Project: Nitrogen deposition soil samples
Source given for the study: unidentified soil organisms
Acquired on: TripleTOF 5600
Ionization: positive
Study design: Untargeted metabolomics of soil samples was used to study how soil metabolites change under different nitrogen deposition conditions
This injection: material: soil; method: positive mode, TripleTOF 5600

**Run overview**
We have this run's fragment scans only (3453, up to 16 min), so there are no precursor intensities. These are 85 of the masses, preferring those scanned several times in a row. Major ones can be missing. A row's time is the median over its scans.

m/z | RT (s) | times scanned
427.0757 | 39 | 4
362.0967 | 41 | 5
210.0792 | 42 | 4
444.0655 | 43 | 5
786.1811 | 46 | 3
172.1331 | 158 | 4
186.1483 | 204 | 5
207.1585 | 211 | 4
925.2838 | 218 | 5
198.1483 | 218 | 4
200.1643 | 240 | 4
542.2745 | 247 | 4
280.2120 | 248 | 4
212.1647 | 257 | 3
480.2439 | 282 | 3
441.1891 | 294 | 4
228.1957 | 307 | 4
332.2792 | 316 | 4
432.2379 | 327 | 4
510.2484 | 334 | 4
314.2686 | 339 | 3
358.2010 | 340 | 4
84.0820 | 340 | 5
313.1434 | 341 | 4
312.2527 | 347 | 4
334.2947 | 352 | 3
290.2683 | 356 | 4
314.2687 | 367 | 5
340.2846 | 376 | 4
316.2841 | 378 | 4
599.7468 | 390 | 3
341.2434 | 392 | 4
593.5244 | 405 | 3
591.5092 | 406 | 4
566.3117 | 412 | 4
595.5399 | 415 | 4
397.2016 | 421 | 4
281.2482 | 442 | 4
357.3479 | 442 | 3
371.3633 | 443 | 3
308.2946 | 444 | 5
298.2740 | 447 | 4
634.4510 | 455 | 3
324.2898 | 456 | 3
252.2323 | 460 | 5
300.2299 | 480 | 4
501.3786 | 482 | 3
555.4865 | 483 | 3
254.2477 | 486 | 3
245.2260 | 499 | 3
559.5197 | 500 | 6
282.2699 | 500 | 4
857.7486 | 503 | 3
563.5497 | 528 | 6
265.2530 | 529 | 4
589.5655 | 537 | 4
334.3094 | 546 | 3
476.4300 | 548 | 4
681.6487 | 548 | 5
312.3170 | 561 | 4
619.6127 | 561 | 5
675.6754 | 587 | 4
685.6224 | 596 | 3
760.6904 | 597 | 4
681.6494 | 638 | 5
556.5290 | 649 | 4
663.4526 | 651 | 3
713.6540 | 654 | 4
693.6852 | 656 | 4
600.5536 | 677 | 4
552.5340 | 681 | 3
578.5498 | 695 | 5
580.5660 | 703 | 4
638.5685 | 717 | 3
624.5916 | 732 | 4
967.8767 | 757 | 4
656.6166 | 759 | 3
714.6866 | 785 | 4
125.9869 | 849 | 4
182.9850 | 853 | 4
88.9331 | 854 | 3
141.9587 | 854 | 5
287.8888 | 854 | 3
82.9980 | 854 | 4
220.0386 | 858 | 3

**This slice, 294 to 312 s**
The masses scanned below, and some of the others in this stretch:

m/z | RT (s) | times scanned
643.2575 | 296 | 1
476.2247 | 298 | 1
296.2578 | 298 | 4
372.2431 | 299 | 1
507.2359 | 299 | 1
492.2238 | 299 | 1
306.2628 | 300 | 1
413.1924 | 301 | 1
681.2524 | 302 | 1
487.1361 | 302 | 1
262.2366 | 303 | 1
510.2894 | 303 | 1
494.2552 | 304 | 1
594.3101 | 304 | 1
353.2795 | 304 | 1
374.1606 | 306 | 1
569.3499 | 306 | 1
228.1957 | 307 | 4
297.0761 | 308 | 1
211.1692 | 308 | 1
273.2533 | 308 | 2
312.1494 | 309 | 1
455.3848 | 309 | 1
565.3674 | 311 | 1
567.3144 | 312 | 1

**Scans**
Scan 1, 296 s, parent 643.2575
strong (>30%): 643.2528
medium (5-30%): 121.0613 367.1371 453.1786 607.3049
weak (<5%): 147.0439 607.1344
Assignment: [M+Na]+ of C28H44O15; best candidate, uncertain: CC(O)CC(=O)OC(C)CC(=O)OC(C)CC(=O)OC(C)CC(=O)OC(C)CC(=O)OC(C)CC(=O)OC(C)CC(=O)O. (p = 0.70). Likely class: Carboxylic acids and derivatives. This scan alone may not settle the call.
Annotated peaks:
643.2528 precursor
453.1786 C15H33O15+ (C13H11Na lost)
147.0439 C9H7O2+
121.0613 C6H10NaO+
Chance of each structure for C28H44O15 [M+Na]+:
0.70 CC(O)CC(=O)OC(C)CC(=O)OC(C)CC(=O)OC(C)CC(=O)OC(C)CC(=O)OC(C)CC(=O)OC(C)CC(=O)O
0.30 none of these

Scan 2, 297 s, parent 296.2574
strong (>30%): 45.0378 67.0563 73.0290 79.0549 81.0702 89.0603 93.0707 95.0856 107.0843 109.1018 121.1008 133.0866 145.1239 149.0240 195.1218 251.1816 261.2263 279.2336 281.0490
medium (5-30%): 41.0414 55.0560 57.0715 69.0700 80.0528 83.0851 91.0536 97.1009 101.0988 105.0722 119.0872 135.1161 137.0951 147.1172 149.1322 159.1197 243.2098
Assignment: The ion is C18H34NO2+. This scan alone may not settle the call. (p = 0.95).
Annotated peaks:
243.2098 C18H27+ (2 H2O + NH3 lost)
149.1322 C11H17+ (C7H17NO2 lost)
147.1172 C11H15+
137.0951 C9H13O+ (C9H21NO lost)
135.1161 C10H15+ (C8H19NO2 lost)
121.1008 C9H13+ (C9H21NO2 lost)
109.1018 C8H13+ (C10H21NO2 lost)
97.1009 C7H13+ (C11H21NO2 lost)
95.0856 C7H11+
93.0707 C7H9+
91.0536 C7H7+
83.0851 C6H11+
81.0702 C6H9+
79.0549 C6H7+
73.0290 C3H5O2+
69.0700 C5H9+

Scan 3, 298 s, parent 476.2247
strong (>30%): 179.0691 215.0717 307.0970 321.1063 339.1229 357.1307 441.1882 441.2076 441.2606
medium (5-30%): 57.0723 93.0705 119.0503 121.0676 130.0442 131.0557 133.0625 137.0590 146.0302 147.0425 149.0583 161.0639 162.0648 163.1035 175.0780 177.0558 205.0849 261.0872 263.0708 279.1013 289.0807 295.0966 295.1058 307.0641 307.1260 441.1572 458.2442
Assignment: Tentative composition C23H35NNaO8+. This ion alone may not settle the call. (p = 0.75).
Annotated peaks:
339.1229 C20H19O5+
295.1058 C14H17NO6+•
205.0849 C12H13O3+
179.0691 C10H11O3+
149.0583 C7H10NaO2+
147.0425 C7H8NaO2+
137.0590 C8H9O2+
133.0625 C7H10NaO+
93.0705 C7H9+

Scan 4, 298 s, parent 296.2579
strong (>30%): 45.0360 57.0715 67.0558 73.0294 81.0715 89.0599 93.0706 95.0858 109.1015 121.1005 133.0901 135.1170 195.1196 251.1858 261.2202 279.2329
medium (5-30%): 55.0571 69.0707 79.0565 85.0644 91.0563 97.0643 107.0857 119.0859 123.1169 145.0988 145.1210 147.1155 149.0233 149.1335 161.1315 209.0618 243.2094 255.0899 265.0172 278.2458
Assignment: The ion is C18H34NO2+. (p = 0.97).
Annotated peaks:
279.2329 C18H31O2+ (NH3 lost)
278.2458 C18H32NO+ (H2O lost)
261.2202 C18H29O+ (H2O + NH3 lost)
243.2094 C18H27+ (2 H2O + NH3 lost)
161.1315 C12H17+
135.1170 C10H15+ (C8H19NO2 lost)
123.1169 C9H15+ (C9H19NO2 lost)
121.1005 C9H13+ (C9H21NO2 lost)
119.0859 C9H11+
109.1015 C8H13+ (C10H21NO2 lost)
107.0857 C8H11+ (C10H23NO2 lost)
97.0643 C6H9O+ (C12H25NO lost)
95.0858 C7H11+
93.0706 C7H9+
85.0644 C5H9O+
73.0294 C3H5O2+
69.0707 C5H9+

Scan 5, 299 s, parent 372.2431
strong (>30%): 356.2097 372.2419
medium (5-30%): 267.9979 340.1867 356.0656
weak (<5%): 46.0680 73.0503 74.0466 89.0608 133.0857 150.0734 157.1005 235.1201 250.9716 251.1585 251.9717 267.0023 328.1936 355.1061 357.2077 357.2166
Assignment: The ion is C25H30N3+. This scan alone may not settle the call. (p = 0.92).
Annotated peaks:
372.2419 precursor
356.2097 C24H26N3+ (CH4 lost)
157.1005 C12H13+

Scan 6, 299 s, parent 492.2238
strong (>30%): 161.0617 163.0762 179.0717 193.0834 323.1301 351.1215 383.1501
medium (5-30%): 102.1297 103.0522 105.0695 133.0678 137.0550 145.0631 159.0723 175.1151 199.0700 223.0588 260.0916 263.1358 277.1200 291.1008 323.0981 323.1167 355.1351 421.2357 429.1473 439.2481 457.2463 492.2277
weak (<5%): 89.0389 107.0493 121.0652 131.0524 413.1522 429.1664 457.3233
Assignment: Tentative composition C25H34NO9+. This scan alone may not settle the call. Some main peaks are unassigned, so the spectrum may be mixed.

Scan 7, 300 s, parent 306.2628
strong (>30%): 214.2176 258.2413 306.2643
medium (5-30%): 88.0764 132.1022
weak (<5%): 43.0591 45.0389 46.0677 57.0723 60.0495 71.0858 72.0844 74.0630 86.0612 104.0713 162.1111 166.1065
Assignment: Tentative composition C16H36NO4+. (p = 0.89).
Annotated peaks:
306.2643 precursor
258.2413 C15H32NO2+ (CH4O2 lost)
214.2176 C13H28NO+ (C3H8O3 lost)
166.1065 C6H16NO4+ (C10H20 lost)
132.1022 C6H14NO2+ (C10H22O2 lost)
88.0764 C4H10NO+
Chance of each structure for C16H35NO4 [M+H]+:
0.09 3-[decyl(2,3-dihydroxypropyl)amino]propane-1,2-diol, CCCCCCCCCCN(CC(O)CO)CC(O)CO
0.06 CCCCCCCCCC[N+]([O-])(CCO)CCOCCO (in silico)
0.85 none of these

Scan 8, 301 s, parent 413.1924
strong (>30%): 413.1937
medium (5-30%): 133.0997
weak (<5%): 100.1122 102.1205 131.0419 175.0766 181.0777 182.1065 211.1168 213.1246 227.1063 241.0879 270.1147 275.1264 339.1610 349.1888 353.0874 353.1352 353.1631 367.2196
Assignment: Tentative composition C22H30NaO6+. This ion alone may not settle the call.

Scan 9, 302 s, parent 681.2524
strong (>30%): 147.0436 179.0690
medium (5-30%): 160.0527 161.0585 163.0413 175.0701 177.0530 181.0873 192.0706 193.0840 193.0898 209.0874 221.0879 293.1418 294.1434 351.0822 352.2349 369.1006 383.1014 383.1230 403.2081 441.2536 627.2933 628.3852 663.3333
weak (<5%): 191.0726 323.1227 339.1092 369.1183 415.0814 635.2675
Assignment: Tentative composition C36H41O13+. (p = 0.58).
Annotated peaks:
403.2081 C30H27O+
369.1006 C13H21O12+
179.0690 C10H11O3+
161.0585 C10H9O2+
147.0436 C9H7O2+

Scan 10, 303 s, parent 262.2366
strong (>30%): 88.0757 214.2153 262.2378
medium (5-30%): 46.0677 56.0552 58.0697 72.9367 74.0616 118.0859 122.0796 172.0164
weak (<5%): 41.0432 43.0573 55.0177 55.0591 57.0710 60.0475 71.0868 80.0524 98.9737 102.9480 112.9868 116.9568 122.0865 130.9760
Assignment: Ion C14H32NO3+, likely [M+H]+ of C14H31NO3; structure open. This scan alone may not settle the call. (p = 0.76).
Annotated peaks:
262.2378 precursor
214.2153 C13H28NO+ (CH4O2 lost)
118.0859 C5H12NO2+ (C9H20O lost)
88.0757 C4H10NO+ (C10H22O2 lost)
Chance of each structure for C14H31NO3 [M+H]+:
0.31 N,N-bis(2-hydroxyethyl)decan-1-amine oxide, CCCCCCCCCC[N+]([O-])(CCO)CCO
0.69 none of these

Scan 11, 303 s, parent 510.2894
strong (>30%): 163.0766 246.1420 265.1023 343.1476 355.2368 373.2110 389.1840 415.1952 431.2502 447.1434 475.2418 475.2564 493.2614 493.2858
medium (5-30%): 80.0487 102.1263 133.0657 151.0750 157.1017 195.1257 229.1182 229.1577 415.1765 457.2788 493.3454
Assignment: Mass differences fit NH3 to 493.2614. Small ions: 157.1017 C12H13+.

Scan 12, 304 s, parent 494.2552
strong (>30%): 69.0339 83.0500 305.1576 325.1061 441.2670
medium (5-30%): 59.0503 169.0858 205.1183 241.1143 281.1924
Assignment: Small ions: 83.0500 C5H7O+, 69.0339 C4H5O+.

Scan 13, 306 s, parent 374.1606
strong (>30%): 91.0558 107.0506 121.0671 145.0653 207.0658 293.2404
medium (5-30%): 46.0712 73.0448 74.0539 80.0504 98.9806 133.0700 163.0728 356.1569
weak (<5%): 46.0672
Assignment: Ion C20H24NO6+, likely [M+H]+ of C20H23NO6; structure open.

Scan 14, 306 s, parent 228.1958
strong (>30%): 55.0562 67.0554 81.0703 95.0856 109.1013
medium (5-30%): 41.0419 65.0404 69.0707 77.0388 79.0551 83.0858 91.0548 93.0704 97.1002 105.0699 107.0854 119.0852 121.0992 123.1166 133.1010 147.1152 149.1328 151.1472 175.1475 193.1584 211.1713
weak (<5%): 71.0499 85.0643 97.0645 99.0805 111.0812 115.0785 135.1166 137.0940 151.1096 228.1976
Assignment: The ion is C13H26NO2+. (p = 1.00).
Annotated peaks:
228.1976 precursor
193.1584 C13H21O+ (H2O + NH3 lost)
175.1475 C13H19+ (2 H2O + NH3 lost)
151.1472 C11H19+ (C2H7NO2 lost)
149.1328 C11H17+
133.1010 C10H13+
123.1166 C9H15+ (C4H11NO2 lost)
119.0852 C9H11+
109.1013 C8H13+ (C5H13NO2 lost)
107.0854 C8H11+
105.0699 C8H9+
97.1002 C7H13+ (C6H13NO2 lost)
97.0645 C6H9O+ (C7H17NO lost)
95.0856 C7H11+ (C6H15NO2 lost)
93.0704 C7H9+
91.0548 C7H7+
85.0643 C5H9O+ (C8H17NO lost)
83.0858 C6H11+ (C7H15NO2 lost)
81.0703 C6H9+ (C7H17NO2 lost)
79.0551 C6H7+
77.0388 C6H5+
69.0707 C5H9+ (C8H17NO2 lost)

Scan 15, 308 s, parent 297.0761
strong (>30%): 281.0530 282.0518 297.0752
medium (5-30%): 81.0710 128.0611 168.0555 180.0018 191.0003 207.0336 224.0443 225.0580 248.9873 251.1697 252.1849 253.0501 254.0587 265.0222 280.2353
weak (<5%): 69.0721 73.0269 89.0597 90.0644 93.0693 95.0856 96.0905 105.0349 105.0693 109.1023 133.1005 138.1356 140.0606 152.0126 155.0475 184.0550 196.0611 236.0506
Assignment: Ion C17H13O5+, likely [M+H]+ of C17H12O5; structure open. (p = 0.87).
Annotated peaks:
297.0752 precursor
282.0518 C16H10O5+•
253.0501 C15H9O4+ (C2H4O lost)

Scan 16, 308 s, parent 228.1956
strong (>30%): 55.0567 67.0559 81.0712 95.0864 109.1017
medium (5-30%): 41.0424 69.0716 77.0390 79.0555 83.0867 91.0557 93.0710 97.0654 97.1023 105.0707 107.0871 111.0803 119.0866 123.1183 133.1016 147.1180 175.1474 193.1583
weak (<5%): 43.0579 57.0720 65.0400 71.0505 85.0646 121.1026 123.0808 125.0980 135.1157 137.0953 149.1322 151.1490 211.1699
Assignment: The ion is C13H26NO2+. This scan alone may not settle the call.

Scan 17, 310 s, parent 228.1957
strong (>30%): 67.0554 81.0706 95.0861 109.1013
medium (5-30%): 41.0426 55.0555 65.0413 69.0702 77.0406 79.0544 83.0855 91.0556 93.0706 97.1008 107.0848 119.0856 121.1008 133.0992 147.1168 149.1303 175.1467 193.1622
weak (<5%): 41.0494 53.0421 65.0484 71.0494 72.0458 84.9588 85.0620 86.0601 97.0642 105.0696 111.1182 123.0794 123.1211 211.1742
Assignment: The ion is C13H26NO2+. (p = 1.00).
Annotated peaks:
147.1168 C11H15+
121.1008 C9H13+
119.0856 C9H11+
109.1013 C8H13+ (C5H13NO2 lost)
107.0848 C8H11+
105.0696 C8H9+
97.1008 C7H13+ (C6H13NO2 lost)
95.0861 C7H11+ (C6H15NO2 lost)
93.0706 C7H9+
83.0855 C6H11+ (C7H15NO2 lost)
81.0706 C6H9+ (C7H17NO2 lost)
79.0544 C6H7+
69.0702 C5H9+ (C8H17NO2 lost)

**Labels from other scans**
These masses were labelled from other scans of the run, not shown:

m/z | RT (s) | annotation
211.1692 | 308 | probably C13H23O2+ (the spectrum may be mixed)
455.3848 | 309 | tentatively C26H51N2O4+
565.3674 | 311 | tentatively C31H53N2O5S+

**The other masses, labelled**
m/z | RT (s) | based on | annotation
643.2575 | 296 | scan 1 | tentatively CC(O)CC(=O)OC(C)CC(=O)OC(C)CC(=O)OC(C)CC(=O)OC(C)CC(=O)OC(C)CC(=O)OC(C)CC(=O)O, C28H44O15 [M+Na]+, usually a lab contaminant
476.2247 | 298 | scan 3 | tentatively C23H35NNaO8+
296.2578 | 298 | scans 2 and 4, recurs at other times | probably C18H34NO2+ (perhaps background, or a peak's tail)
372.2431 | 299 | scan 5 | probably C25H30N3+
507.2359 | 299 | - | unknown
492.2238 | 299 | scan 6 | tentatively C25H34NO9+ (the spectrum may be mixed)
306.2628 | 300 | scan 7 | tentatively C16H36NO4+
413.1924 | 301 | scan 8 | tentatively C22H30NaO6+
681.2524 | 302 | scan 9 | tentatively C36H41O13+
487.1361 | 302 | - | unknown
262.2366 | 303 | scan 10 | probably C14H31NO3 [M+H]+
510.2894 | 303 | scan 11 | unknown
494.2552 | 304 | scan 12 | unknown
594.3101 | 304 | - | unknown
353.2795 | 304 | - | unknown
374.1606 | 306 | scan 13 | probably C20H23NO6 [M+H]+
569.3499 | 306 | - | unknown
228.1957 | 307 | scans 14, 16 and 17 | C13H26NO2+
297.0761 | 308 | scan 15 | probably C17H12O5 [M+H]+
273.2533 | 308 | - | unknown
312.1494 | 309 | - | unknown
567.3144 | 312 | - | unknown